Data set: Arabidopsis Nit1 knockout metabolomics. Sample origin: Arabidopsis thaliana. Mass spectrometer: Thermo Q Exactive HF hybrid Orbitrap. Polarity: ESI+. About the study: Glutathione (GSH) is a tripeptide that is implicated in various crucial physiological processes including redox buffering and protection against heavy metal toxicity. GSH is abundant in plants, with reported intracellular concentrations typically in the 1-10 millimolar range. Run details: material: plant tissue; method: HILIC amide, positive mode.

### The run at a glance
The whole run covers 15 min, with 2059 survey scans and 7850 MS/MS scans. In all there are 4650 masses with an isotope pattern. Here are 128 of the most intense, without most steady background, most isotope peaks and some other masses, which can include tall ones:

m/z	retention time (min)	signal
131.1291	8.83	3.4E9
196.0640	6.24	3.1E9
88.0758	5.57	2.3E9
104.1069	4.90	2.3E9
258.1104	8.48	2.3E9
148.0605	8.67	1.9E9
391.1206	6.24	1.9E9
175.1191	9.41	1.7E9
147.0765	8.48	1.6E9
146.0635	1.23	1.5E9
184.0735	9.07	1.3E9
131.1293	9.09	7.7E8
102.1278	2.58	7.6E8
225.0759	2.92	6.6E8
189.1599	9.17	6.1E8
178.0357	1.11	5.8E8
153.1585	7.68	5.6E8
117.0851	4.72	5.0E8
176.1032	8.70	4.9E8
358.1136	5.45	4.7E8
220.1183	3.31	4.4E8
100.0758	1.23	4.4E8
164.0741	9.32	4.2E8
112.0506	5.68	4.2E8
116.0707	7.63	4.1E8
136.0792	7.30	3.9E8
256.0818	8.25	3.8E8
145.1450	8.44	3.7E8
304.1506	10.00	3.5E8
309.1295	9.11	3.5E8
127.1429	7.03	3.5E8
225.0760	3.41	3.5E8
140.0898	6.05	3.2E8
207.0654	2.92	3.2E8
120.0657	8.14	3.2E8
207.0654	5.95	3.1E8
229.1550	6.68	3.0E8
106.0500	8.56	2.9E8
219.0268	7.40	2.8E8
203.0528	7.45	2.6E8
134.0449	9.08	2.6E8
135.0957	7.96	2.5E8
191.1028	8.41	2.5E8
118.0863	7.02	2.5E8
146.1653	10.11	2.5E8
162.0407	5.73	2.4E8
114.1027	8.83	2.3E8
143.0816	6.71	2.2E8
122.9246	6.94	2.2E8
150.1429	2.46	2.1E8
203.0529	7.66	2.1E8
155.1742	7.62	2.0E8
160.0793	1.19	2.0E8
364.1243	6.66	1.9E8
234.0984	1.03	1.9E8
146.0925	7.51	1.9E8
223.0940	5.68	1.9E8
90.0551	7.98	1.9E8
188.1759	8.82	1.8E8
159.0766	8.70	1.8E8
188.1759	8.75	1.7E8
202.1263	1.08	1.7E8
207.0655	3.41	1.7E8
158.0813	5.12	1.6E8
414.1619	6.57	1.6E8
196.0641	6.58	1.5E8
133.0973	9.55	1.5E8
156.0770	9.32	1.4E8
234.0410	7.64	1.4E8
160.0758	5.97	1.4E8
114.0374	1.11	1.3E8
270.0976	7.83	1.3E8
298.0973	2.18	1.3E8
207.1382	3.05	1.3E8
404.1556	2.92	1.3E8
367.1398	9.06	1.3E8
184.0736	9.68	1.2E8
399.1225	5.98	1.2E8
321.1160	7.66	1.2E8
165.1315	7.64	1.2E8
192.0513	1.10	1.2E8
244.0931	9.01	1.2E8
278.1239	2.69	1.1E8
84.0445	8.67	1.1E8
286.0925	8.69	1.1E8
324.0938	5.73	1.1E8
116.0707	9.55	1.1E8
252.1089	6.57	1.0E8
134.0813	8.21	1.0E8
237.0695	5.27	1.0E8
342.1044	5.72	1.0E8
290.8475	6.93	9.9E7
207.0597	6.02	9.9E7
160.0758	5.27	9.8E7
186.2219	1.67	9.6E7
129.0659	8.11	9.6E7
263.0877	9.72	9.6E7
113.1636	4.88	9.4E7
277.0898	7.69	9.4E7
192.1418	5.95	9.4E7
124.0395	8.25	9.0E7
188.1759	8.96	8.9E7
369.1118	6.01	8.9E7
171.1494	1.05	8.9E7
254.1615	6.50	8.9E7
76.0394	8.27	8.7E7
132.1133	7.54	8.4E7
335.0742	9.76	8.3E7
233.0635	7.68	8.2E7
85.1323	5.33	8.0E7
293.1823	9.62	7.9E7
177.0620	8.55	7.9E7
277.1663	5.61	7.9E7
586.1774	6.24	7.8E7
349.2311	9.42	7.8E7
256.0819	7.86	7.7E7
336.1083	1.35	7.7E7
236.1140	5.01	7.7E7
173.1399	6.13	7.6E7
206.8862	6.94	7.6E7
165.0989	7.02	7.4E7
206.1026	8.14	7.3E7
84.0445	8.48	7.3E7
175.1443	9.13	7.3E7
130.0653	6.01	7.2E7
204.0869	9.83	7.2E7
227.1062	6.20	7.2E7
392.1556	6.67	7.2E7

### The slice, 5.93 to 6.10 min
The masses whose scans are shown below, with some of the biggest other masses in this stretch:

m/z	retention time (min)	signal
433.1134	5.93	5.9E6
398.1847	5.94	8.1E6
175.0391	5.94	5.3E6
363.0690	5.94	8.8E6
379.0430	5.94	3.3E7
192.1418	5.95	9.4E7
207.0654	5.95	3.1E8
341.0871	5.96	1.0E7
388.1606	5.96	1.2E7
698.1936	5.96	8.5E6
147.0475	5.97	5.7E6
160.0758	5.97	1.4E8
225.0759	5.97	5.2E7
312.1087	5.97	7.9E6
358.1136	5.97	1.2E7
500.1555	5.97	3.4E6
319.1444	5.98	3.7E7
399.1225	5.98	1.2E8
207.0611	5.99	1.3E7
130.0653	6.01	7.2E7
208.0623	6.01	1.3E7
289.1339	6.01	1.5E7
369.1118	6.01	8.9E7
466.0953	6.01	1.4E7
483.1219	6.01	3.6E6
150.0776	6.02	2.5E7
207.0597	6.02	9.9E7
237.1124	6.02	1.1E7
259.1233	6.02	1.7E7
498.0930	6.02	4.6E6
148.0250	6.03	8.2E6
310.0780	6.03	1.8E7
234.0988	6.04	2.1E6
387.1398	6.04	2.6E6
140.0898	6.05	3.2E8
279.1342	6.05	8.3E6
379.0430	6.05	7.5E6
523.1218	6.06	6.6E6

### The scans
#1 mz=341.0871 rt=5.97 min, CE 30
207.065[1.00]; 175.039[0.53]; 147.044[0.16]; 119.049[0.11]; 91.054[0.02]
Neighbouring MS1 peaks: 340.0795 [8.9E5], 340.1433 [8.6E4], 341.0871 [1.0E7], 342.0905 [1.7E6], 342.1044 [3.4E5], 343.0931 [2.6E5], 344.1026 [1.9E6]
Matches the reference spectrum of Sinapoyl malate. Formula C15H16O9, ion [M+H]+, structure O=C(O)C(CC(=O)O)OC(=O)C=Cc1cc(OC)c(O)c(OC)c1. Isomers are not excluded.
Peaks:
  m/z 91.054 C7H7+ benzyl/tropylium
  m/z 119.049 C8H7O+
  m/z 147.044 C9H7O2+ coumaroyl acylium
  m/z 175.039 C10H7O3+
  m/z 207.065 C11H11O4+ from *C(=O)C=Cc1cc(OC)c(O)c(OC)c1

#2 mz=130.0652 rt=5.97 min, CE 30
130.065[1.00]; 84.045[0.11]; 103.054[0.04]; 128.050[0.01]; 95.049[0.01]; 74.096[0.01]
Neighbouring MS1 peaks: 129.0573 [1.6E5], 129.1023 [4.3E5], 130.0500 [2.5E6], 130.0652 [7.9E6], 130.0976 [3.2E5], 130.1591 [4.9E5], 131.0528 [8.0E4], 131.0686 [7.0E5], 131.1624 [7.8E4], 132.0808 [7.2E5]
Best ion formula, uncertain: C9H8N+.

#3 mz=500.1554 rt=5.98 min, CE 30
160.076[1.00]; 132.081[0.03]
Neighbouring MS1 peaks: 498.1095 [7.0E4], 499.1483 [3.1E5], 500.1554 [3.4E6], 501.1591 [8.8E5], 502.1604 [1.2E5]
Ranked ion formulas (unconfirmed): C25H26NO10+, score 0.88; C17H30N3O12S+, score 0.10.

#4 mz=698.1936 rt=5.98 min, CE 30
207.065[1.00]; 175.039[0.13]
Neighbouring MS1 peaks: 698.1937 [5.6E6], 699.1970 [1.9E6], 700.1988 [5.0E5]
Comes out with scan 1, and together they fit one molecule, C15H16O9, as [M+H]+ there and [2M+NH4]+ here. So this ion is probably C30H36NO18+.
Peaks:
  m/z 175.039 C10H7O3+
  m/z 207.065 C11H11O4+

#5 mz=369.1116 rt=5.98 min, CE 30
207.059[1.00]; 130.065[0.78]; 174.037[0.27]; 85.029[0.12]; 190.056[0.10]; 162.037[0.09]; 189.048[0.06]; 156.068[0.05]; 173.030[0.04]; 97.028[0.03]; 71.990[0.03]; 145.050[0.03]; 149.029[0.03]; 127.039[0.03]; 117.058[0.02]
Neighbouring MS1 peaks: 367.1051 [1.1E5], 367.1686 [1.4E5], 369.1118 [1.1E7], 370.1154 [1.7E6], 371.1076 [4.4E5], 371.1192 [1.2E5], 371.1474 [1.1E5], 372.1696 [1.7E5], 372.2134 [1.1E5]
[M+H]+ of C16H20N2O6S, probably 3-Indolylmethyldesulfoglucosinolate, OCC1OC(SC(Cc2c[nH]c3ccccc23)=NO)C(O)C(O)C1O. Confidence 0.78.
Structure candidates for C16H20N2O6S [M+H]+, most likely first:
  3-Indolylmethyldesulfoglucosinolate, OCC1OC(SC(Cc2c[nH]c3ccccc23)=NO)C(O)C(O)C1O (78%)
  not listed (22%)
Peaks:
  m/z 85.029 C4H5O2+
  m/z 130.065 C9H8N+ indolylmethyl (quinolinium)
  m/z 162.037 C9H8NS+
  m/z 174.037 C10H8NS+
  m/z 189.048 C10H9N2S+
  m/z 190.056 C10H10N2S+•
  m/z 207.059 C10H11N2OS+ from *SC(Cc1c[nH]c2ccccc12)=NO

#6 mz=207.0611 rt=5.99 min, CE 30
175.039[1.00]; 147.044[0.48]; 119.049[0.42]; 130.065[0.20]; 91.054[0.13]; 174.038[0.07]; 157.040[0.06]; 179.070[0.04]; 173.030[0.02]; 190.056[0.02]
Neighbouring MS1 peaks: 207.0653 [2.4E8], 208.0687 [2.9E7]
By mass alone: 91.054 C7H7+. The spectrum may be mixed.

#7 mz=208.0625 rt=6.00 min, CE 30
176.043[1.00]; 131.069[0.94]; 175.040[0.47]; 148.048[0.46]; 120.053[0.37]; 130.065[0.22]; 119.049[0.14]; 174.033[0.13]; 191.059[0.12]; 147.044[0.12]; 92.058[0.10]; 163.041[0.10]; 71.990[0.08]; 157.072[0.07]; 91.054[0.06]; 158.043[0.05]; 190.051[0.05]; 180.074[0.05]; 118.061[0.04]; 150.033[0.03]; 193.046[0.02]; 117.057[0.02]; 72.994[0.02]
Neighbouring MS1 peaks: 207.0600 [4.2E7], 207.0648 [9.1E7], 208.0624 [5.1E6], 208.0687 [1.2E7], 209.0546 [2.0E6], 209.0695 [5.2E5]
Best ion formula, uncertain: C10H11N2OS+. What was isolated is the M+1 isotope of that ion. The spectrum may be mixed.

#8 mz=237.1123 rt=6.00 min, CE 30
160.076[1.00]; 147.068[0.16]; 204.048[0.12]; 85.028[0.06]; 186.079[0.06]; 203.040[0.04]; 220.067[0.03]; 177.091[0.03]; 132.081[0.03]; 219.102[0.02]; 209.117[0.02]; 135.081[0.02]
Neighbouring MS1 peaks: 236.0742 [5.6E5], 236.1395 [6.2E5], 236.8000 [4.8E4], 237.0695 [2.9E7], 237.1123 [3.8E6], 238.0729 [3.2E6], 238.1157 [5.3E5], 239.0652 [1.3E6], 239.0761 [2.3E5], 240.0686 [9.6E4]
Ion formula C13H17O4+; adduct and structure open. This scan alone may not settle the call. Some main peaks are unassigned, so the spectrum may be mixed. The spectrum may be mixed.

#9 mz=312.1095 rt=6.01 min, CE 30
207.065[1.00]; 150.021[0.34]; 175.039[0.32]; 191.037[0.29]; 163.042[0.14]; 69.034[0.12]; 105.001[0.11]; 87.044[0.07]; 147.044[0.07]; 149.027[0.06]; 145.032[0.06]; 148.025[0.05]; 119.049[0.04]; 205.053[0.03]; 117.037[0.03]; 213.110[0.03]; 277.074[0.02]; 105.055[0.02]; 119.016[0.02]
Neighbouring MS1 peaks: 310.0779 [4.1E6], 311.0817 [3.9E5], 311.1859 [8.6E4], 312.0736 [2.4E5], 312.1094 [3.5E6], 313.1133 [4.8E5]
By mass alone: 87.044 C4H7O2+, 69.034 C4H5O+.

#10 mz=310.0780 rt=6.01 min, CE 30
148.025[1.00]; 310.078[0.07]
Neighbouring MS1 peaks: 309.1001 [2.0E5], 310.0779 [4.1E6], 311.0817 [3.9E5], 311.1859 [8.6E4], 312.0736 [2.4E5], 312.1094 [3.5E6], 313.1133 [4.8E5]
Best ion formula, uncertain: C11H20NO5S2+. Confidence 0.51.
Structure candidates for C11H19NO5S2 [M+H]+, most likely first:
  CSC=CCC(=N)SC1OC(CO)C(O)C(O)C1O (in silico) (12%)
  not listed (88%)
Peaks:
  m/z 148.025 C5H10NS2+
  m/z 310.078 C11H20NO5S2+ precursor

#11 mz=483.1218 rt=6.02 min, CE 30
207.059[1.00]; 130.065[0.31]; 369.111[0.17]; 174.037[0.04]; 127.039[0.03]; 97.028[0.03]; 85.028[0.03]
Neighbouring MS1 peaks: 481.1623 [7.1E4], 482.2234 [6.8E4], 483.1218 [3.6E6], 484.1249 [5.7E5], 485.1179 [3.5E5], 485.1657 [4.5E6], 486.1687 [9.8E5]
Best ion formula, uncertain: C16H27N4O9S2+. Confidence 0.54.
Peaks:
  m/z 130.065 C9H8N+
  m/z 207.059 C10H11N2OS+

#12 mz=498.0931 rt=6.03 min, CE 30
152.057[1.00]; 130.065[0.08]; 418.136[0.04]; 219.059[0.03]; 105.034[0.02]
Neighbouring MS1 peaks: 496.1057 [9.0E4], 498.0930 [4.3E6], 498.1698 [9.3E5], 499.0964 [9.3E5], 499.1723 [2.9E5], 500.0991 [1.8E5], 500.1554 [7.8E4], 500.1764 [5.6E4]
Ion C18H20N5O10S+, likely [M+H]+ of C18H19N5O10S; structure open. Confidence 0.75.
Peaks:
  m/z 130.065 C9H8N+
  m/z 152.057 C5H6N5O+

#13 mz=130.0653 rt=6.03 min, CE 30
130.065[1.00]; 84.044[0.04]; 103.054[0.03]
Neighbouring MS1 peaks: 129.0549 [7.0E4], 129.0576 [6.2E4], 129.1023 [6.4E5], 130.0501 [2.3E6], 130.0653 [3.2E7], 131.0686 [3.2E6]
Appears at about the same time as scan 5, which has this ion among its fragments, so it may be a piece formed before the scan. From this scan alone: Ion formula C9H8N+; adduct and structure open.

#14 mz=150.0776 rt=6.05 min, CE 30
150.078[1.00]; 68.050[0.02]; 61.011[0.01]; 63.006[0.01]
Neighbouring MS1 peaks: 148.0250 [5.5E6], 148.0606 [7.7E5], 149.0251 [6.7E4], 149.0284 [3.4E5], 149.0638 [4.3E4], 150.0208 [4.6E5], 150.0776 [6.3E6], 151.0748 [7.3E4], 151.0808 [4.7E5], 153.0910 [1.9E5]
Ion C6H8N5+, likely [M+H]+ of C6H7N5; structure open. Confidence 0.87.
Structure candidates for C6H7N5 [M+H]+, most likely first:
  CNc1ncnc2nc[nH]c12 (17%)
  not listed (83%)
Peaks:
  m/z 68.050 C4H6N+ (loss of C2H2N4)
  m/z 150.078 C6H8N5+ precursor

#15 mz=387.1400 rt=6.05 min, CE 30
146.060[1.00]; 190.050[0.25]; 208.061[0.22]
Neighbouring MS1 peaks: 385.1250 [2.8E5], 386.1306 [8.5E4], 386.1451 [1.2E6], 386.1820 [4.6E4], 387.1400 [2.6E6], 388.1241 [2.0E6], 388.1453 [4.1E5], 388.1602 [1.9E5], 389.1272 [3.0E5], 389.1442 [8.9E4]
Ion C16H23N2O9+, likely [M+NH4]+ of C16H19NO9; structure open. Confidence 0.78.
Structure candidates for C16H19NO9 [M+NH4]+, most likely first:
  O=C(O)CC1(OC2OC(CO)C(O)C(O)C2O)C(=O)Nc2ccccc21 (29%)
  O=C(O)CC1(O)C(=O)N(C2OC(CO)C(O)C(O)C2O)c2ccccc21 (18%)
  O=C(O)C1=CC(O)c2cccc(OC3OC(CO)C(O)C(O)C3O)c2N1 (8%)
  not listed (45%)
Peaks:
  m/z 146.060 C9H8NO+
  m/z 190.050 C10H8NO3+
  m/z 208.061 C10H10NO4+

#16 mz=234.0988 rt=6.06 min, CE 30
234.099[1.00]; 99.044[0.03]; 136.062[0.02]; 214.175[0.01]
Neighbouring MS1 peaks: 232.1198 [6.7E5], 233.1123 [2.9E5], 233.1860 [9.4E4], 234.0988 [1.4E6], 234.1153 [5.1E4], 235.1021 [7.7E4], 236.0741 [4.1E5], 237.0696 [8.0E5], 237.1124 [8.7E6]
Best ion formula, uncertain: C10H12N5O2+. Confidence 0.72. Class: Imidazopyrimidines.
Structure candidates for C10H11N5O2 [M+H]+, most likely first:
  CC(=CCn1cnc2ncnc-2c1N)C(=O)O (in silico) (10%)
  6-(6-aminopurin-9-yl)-3,6-dihydro-2H-pyran-3-ol, Nc1ncnc2c1ncn2C1C=CC(O)CO1 (3%)
  not listed (87%)
Peaks:
  m/z 99.044 C5H7O2+
  m/z 136.062 C5H6N5+ (loss of C5H6O2)
  m/z 234.099 C10H12N5O2+ precursor

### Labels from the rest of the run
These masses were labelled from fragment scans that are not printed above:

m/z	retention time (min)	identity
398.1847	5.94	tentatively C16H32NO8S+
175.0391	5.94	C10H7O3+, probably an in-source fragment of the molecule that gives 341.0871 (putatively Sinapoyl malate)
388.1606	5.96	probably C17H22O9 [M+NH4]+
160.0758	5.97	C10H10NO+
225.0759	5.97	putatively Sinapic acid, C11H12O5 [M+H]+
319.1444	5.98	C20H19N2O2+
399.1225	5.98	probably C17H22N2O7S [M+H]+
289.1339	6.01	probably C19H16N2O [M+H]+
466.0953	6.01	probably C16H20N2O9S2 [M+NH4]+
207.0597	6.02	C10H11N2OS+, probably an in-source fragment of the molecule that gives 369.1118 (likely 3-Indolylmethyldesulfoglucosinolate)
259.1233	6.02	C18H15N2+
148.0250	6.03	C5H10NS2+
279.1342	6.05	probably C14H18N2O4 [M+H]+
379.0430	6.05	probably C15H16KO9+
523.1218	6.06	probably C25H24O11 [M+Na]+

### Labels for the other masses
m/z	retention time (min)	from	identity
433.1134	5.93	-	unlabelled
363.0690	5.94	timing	probably [M+Na]+ of the molecule that gives 341.0871 (putatively Sinapoyl malate)
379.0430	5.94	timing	probably [M+K]+ of the molecule that gives 341.0871 (putatively Sinapoyl malate)
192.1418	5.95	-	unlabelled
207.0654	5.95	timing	probably [M+H-H2O]+ of the molecule that gives 225.0759 (putatively Sinapic acid)
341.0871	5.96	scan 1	putatively Sinapoyl malate, C15H16O9 [M+H]+
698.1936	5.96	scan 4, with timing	probably [2M+NH4]+ of the molecule that gives 341.0871 (putatively Sinapoyl malate)
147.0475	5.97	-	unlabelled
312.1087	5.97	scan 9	unlabelled
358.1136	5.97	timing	probably [M+NH4]+ of the molecule that gives 341.0871 (putatively Sinapoyl malate)
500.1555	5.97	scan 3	unlabelled
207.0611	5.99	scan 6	unlabelled
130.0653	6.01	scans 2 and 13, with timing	C9H8N+, probably an in-source fragment of the molecule that gives 369.1118 (likely 3-Indolylmethyldesulfoglucosinolate)
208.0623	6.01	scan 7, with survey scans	probably an isotope peak of 207.0597
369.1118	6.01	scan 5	likely 3-Indolylmethyldesulfoglucosinolate, C16H20N2O6S [M+H]+
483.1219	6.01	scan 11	tentatively C16H27N4O9S2+
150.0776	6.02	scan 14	probably C6H7N5 [M+H]+
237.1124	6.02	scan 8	probably C13H17O4+ (the spectrum may be mixed)
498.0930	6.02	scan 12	probably C18H19N5O10S [M+H]+
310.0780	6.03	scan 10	tentatively C11H20NO5S2+
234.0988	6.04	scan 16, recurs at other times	tentatively C10H12N5O2+ (perhaps background, or a peak's tail)
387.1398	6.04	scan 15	probably C16H19NO9 [M+NH4]+
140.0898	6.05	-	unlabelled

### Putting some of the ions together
- At 5.96 min, 6 masses probably come from one molecule, putatively Sinapoyl malate (C15H16O9): 341.0871 [M+H]+, 363.0690 [M+Na]+, 358.1136 [M+NH4]+, 379.0430 [M+K]+, 698.1936 [2M+NH4]+ and 175.0391 fragment.
- At 5.97 min, 2 masses probably come from one molecule, putatively Sinapic acid (C11H12O5): 225.0759 [M+H]+ and 207.0654 [M+H-H2O]+.
- At 6.01 min, 3 masses probably come from one molecule, likely 3-Indolylmethyldesulfoglucosinolate (C16H20N2O6S): 369.1118 [M+H]+, 130.0653 fragment and 207.0597 fragment.